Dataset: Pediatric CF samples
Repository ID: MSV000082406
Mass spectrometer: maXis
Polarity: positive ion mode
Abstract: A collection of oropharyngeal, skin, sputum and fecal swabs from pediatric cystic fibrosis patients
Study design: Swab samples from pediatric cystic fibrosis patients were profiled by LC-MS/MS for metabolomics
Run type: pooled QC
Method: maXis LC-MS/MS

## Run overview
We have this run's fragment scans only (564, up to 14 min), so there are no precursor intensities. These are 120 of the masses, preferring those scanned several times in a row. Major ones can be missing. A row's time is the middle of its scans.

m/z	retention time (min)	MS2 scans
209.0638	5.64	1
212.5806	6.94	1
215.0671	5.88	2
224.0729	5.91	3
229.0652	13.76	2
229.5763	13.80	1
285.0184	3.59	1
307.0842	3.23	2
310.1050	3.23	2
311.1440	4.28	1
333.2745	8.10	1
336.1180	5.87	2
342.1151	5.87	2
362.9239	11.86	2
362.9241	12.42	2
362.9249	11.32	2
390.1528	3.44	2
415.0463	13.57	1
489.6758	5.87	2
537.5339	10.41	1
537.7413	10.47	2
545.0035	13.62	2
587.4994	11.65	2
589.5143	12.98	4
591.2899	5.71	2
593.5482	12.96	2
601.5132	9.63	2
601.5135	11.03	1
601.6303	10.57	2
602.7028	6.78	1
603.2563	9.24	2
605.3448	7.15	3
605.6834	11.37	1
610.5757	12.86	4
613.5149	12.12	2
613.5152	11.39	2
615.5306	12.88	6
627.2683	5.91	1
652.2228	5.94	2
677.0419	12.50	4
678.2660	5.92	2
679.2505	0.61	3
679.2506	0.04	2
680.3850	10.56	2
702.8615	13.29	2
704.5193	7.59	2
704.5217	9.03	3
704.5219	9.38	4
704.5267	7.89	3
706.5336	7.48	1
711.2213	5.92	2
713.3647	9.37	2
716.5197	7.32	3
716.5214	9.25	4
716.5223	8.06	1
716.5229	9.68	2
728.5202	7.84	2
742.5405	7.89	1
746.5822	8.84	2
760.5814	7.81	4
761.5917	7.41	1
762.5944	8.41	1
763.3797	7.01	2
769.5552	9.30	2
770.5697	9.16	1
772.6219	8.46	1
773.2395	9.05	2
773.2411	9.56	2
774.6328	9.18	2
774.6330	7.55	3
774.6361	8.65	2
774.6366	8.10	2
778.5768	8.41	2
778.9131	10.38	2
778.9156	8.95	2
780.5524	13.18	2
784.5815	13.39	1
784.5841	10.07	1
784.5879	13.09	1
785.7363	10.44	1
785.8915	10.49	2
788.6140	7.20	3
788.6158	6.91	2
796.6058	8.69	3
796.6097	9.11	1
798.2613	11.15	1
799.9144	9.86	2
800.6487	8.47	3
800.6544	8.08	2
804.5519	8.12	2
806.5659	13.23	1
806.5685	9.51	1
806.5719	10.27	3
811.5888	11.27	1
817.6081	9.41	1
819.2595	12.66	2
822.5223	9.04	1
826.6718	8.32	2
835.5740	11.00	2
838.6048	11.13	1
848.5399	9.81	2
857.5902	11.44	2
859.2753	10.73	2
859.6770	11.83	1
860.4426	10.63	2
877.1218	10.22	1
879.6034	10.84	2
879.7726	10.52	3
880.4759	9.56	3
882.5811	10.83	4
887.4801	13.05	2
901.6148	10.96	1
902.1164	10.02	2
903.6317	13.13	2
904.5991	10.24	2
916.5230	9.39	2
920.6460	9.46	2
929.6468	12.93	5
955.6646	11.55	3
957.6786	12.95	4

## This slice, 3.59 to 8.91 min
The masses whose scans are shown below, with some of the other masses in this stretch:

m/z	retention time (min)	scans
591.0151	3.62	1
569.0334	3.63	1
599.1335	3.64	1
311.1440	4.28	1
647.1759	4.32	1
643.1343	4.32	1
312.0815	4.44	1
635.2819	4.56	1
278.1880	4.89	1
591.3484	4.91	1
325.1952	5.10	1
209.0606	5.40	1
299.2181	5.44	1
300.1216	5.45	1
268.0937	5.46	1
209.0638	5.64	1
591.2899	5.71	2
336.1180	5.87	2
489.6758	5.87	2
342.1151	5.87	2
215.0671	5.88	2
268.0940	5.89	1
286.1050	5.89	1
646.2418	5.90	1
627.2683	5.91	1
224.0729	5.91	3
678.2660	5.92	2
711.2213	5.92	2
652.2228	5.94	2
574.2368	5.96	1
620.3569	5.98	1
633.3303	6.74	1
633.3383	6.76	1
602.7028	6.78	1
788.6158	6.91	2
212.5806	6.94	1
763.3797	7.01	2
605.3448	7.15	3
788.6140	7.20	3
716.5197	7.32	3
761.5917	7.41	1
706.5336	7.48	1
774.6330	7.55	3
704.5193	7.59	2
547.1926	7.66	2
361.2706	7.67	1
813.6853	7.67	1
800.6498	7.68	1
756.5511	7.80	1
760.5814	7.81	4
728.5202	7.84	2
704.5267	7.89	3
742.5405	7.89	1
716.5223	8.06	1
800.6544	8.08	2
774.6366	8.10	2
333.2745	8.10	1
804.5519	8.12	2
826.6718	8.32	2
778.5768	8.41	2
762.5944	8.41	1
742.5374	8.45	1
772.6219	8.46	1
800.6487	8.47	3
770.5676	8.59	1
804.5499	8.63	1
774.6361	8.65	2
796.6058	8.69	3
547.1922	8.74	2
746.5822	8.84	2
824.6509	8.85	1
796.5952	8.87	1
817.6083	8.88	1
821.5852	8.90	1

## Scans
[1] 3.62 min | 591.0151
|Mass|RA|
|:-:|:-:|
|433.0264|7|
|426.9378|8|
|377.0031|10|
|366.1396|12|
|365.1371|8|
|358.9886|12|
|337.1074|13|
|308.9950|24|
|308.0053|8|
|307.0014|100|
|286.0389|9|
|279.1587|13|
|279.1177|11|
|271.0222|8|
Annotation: The ion is C20H18Cl2N8NaO4S2+. This ion alone may not settle the call.

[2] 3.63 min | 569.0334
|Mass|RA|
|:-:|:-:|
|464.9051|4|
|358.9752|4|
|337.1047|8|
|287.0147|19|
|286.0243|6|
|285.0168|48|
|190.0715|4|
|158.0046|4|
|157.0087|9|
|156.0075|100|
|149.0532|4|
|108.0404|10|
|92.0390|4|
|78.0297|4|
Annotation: The ion is C20H19Cl2N8O4S2+.

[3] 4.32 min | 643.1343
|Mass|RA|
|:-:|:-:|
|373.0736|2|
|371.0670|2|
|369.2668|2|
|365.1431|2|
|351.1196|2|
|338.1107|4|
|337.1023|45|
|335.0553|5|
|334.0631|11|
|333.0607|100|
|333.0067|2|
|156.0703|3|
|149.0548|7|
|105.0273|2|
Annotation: The ion is C24H28N8NaO8S2+.

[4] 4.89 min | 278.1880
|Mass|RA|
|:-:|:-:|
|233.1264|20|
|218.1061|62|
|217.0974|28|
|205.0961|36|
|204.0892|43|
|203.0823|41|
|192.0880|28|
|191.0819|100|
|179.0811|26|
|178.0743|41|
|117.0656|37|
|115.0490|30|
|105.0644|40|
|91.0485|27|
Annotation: Fragments with one fitting formula: 117.0656 C4H9N2O2+.

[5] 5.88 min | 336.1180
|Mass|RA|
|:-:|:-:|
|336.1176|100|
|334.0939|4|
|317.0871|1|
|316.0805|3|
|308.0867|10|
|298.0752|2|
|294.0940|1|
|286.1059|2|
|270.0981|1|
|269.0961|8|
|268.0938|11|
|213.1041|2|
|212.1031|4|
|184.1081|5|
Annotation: Best ion formula, uncertain: C18H19NNaO4+. This ion alone may not settle the call.

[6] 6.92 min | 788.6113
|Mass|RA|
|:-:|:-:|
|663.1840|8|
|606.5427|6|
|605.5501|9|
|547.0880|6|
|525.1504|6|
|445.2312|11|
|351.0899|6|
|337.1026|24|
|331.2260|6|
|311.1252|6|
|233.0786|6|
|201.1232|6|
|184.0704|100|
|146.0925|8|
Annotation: Best ion formula, uncertain: C44H87NO8P+.

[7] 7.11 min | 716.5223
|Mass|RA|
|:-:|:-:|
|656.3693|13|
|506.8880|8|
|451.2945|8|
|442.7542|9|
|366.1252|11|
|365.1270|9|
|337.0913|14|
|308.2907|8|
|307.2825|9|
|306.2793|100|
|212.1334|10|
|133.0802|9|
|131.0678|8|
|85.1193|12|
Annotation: Best ion formula, uncertain: C39H75NO8P+.
Assigned peaks: 306.2793 C20H36NO+
Chance of each structure for C39H74NO8P [M+H]+: LNAPE 16:0/N-18:2, CCCCCC=CCC=CCCCCCCCC(=O)NCCOP(=O)(O)OCC(O)COC(=O)CCCCCCCCCCCCCCC 14%; CCCCCC=CCC=CCCCCCCCC(=O)NCCOP(=O)(O)OCC(COCCCCCCCCCCC(C)C)OC(=O)CC 3%; something else 83%

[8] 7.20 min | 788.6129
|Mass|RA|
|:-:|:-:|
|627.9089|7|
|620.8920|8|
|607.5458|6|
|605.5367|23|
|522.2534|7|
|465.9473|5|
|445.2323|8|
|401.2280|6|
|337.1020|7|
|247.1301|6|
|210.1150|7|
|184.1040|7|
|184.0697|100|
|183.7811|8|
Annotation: Best ion formula, uncertain: C44H87NO8P+.

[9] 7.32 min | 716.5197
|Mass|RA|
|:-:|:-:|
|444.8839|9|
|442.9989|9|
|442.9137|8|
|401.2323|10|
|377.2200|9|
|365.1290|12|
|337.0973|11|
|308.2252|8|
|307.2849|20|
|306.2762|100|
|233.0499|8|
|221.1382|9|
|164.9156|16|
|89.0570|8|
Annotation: Best ion formula, uncertain: C39H75NO8P+.

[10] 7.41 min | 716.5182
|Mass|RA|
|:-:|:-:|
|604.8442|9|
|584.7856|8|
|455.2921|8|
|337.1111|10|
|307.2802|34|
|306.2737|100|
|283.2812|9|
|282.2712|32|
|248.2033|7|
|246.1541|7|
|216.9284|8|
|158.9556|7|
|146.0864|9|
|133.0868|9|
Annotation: Best ion formula, uncertain: C39H75NO8P+. A better scan would help confirm this. Some main peaks are unassigned, so the spectrum may be mixed.

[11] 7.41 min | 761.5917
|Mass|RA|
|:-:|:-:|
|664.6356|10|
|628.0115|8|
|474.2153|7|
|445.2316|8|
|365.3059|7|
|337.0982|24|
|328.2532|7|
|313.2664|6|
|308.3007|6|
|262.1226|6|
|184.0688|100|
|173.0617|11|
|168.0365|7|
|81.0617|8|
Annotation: Best ion formula, uncertain: C45H82N2O5P+. Some main peaks are unassigned, so the spectrum may be mixed.

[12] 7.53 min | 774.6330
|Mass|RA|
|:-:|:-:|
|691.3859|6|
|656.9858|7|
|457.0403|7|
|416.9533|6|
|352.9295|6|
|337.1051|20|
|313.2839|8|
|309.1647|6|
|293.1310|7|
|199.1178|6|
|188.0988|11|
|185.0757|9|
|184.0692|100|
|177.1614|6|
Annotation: Best ion formula, uncertain: C44H89NO7P+.

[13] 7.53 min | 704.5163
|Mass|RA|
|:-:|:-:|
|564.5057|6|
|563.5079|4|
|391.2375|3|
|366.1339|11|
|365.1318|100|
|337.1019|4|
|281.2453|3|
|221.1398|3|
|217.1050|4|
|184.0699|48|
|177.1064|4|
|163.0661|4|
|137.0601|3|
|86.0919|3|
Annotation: Best ion formula, uncertain: C38H75NO8P+.

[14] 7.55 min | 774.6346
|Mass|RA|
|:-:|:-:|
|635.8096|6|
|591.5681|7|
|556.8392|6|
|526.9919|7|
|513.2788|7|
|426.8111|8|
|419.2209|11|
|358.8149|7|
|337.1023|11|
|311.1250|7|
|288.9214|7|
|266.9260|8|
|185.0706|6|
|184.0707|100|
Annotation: The ion is C44H89NO7P+.

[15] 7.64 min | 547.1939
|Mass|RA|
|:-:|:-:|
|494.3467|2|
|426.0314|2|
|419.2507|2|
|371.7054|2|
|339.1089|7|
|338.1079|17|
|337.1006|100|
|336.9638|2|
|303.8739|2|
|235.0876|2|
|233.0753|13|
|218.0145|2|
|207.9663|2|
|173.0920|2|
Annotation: Candidate ion formulas, none certain: C23H35N2O11S+ 0.10.

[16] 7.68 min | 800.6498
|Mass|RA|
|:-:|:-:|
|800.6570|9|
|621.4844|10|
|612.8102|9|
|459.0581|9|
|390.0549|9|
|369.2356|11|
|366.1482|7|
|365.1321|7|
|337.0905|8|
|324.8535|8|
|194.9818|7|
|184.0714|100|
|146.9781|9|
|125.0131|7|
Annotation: Best ion formula, uncertain: C46H91NO7P+.

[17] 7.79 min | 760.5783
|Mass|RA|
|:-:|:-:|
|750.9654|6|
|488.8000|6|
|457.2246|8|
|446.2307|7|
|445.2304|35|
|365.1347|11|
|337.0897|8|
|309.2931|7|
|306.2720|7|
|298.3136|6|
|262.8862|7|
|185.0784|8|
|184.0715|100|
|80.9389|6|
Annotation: Lipid: PC 34:1 (C42H82NO8P, [M+H]+).
Assigned peaks: 365.1347 C15H26O8P+

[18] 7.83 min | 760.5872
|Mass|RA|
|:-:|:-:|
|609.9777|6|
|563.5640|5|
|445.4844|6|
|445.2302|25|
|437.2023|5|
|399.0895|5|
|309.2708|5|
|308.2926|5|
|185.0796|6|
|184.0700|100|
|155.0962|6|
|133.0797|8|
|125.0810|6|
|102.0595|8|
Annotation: Best ion formula, uncertain: C42H83NO8P+. A better scan would help confirm this.

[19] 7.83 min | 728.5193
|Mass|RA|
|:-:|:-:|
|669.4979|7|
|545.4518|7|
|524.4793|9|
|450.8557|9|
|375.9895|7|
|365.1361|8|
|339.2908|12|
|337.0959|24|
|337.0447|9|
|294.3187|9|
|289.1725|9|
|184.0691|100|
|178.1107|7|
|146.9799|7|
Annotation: Best ion formula, uncertain: C40H75NO8P+. A better scan would help confirm this.

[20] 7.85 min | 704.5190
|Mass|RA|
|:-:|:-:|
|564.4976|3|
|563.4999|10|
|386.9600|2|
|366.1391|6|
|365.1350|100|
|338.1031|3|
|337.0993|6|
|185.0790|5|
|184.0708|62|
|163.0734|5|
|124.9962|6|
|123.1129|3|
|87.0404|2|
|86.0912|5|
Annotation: Best ion formula, uncertain: C38H75NO8P+.
Assigned peaks: 365.1350 C15H26O8P+; 563.4999 C36H67O4+ loss of C2H8NO4P

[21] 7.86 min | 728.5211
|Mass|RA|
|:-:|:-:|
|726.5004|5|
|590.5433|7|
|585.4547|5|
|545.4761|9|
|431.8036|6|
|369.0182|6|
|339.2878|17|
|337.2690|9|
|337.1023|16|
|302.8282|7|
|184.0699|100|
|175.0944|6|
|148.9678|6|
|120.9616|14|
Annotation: Best ion formula, uncertain: C40H75NO8P+.

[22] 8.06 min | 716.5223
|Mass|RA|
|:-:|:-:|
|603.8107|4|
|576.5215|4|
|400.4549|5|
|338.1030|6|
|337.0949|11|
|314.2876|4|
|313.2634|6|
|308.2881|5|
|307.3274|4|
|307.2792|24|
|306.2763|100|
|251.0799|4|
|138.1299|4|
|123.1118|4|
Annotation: Best ion formula, uncertain: C39H75NO8P+.

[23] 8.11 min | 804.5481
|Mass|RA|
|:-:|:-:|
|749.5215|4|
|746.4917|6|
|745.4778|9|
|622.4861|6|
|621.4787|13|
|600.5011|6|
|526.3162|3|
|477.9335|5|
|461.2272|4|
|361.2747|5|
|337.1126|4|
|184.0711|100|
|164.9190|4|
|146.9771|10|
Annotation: Best ion formula, uncertain: C44H80NNaO8P+. Class: Glycerophospholipids. This ion alone may not settle the call.
Assigned peaks: 745.4778 C41H71NaO8P+ loss of C3H9N

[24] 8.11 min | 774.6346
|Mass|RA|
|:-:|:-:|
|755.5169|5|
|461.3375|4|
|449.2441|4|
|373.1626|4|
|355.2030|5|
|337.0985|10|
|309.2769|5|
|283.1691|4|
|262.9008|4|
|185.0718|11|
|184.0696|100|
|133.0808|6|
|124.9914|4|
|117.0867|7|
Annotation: The ion is C44H89NO7P+.

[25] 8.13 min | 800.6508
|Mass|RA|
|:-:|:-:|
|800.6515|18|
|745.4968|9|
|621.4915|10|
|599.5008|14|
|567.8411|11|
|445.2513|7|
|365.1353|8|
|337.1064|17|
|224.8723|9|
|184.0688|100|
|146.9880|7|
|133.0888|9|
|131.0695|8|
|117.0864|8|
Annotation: Best ion formula, uncertain: C46H91NO7P+.

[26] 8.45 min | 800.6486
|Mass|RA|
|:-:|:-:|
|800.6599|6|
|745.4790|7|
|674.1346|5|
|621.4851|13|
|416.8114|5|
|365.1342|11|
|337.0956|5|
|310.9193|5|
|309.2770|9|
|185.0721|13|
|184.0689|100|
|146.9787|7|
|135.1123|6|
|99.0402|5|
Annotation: Best ion formula, uncertain: C46H91NO7P+.

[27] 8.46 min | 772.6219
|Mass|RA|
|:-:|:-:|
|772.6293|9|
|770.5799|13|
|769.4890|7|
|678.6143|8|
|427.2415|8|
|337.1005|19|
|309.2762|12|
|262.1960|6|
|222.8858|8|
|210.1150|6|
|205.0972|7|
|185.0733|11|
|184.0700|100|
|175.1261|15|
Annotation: Best ion formula, uncertain: C44H87NO7P+.

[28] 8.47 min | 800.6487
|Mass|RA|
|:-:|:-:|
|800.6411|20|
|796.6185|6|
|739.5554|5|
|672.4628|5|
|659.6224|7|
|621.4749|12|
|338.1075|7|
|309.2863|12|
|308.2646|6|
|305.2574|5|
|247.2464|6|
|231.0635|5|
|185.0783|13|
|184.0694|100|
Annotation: Best ion formula, uncertain: C46H91NO7P+.

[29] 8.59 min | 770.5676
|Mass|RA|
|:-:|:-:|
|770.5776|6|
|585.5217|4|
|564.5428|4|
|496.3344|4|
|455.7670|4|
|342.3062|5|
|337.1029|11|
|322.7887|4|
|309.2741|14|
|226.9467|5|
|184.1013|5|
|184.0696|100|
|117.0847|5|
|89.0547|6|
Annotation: The ion is C43H81NO8P+.

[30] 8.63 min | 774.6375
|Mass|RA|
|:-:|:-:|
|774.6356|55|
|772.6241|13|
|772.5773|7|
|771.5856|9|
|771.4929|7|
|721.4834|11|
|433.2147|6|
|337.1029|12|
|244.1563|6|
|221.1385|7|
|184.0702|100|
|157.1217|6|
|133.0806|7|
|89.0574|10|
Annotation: Best ion formula, uncertain: C44H89NO7P+. A better scan would help confirm this.

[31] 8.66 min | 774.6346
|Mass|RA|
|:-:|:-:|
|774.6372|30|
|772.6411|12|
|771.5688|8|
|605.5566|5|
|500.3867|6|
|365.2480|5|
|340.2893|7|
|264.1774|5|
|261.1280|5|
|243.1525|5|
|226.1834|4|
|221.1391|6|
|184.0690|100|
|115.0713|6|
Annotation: Best ion formula, uncertain: C44H89NO7P+.

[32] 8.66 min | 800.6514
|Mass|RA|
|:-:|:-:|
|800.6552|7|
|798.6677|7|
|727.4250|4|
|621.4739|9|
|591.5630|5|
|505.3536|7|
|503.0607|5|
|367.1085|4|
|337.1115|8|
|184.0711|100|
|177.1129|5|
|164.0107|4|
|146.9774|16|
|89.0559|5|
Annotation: Best ion formula, uncertain: C46H91NO7P+.

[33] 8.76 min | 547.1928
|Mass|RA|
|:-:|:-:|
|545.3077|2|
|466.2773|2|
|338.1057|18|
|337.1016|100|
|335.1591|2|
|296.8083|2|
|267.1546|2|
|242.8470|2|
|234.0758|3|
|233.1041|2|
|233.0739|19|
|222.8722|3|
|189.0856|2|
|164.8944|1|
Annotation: Candidate ion formulas, none certain: C23H35N2O11S+ 0.14.

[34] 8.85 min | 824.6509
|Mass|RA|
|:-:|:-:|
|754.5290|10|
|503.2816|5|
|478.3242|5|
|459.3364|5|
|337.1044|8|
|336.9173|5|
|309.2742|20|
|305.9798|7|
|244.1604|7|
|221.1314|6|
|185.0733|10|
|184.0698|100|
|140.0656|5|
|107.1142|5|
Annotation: Best ion formula, uncertain: C48H91NO7P+.

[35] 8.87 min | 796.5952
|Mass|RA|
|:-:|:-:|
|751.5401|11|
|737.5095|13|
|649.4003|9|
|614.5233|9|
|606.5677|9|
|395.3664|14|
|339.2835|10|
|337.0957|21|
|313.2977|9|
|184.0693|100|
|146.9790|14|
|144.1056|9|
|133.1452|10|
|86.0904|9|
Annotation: Losses from the precursor: C2H7N to 751.5401. Fragments with one fitting formula: 133.1452 C5H17N4+.

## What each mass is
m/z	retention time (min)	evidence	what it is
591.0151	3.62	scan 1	probably C20H18Cl2N8NaO4S2+
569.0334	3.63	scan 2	C20H19Cl2N8O4S2+
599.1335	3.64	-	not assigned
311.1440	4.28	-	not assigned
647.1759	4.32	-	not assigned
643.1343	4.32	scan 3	C24H28N8NaO8S2+
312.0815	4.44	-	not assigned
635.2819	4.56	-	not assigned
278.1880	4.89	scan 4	not assigned
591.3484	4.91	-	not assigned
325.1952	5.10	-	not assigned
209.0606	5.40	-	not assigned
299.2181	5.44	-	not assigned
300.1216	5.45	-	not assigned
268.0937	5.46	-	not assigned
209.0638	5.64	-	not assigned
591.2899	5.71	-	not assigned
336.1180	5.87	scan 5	tentatively C18H19NNaO4+
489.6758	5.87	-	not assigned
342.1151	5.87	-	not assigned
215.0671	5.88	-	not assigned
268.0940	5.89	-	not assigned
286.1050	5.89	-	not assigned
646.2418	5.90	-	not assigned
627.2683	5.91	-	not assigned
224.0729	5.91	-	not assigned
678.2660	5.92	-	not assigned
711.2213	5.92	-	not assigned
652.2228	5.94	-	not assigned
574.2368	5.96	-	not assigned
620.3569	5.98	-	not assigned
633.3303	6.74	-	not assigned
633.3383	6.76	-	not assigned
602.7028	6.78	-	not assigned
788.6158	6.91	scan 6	tentatively C44H87NO8P+
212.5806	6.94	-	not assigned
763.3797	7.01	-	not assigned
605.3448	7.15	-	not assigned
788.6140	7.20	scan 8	tentatively C44H87NO8P+
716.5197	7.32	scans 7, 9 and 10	tentatively C39H75NO8P+
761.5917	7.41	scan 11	tentatively C45H82N2O5P+ (the spectrum may be mixed)
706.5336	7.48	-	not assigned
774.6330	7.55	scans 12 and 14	tentatively C44H89NO7P+
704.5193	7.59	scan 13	tentatively C38H75NO8P+
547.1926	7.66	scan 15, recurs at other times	not assigned (perhaps background, or a peak's tail)
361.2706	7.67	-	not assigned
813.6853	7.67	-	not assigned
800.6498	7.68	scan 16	tentatively C46H91NO7P+
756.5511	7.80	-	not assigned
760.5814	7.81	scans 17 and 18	PC 34:1, C42H82NO8P [M+H]+
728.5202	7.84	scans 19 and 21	tentatively C40H75NO8P+
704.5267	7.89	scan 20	tentatively C38H75NO8P+
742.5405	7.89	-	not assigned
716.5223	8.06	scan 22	tentatively C39H75NO8P+
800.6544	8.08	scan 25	tentatively C46H91NO7P+
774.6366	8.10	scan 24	probably C44H89NO7P+
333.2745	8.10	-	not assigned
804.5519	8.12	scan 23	tentatively C44H80NNaO8P+
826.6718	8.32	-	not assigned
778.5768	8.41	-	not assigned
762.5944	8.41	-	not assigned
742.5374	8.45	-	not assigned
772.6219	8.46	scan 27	tentatively C44H87NO7P+
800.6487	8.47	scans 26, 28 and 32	tentatively C46H91NO7P+
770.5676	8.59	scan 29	probably C43H81NO8P+
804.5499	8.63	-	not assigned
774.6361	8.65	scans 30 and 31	tentatively C44H89NO7P+
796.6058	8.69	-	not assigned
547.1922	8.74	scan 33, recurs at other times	not assigned (perhaps background, or a peak's tail)
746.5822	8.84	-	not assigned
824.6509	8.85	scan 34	tentatively C48H91NO7P+
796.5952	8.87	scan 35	not assigned
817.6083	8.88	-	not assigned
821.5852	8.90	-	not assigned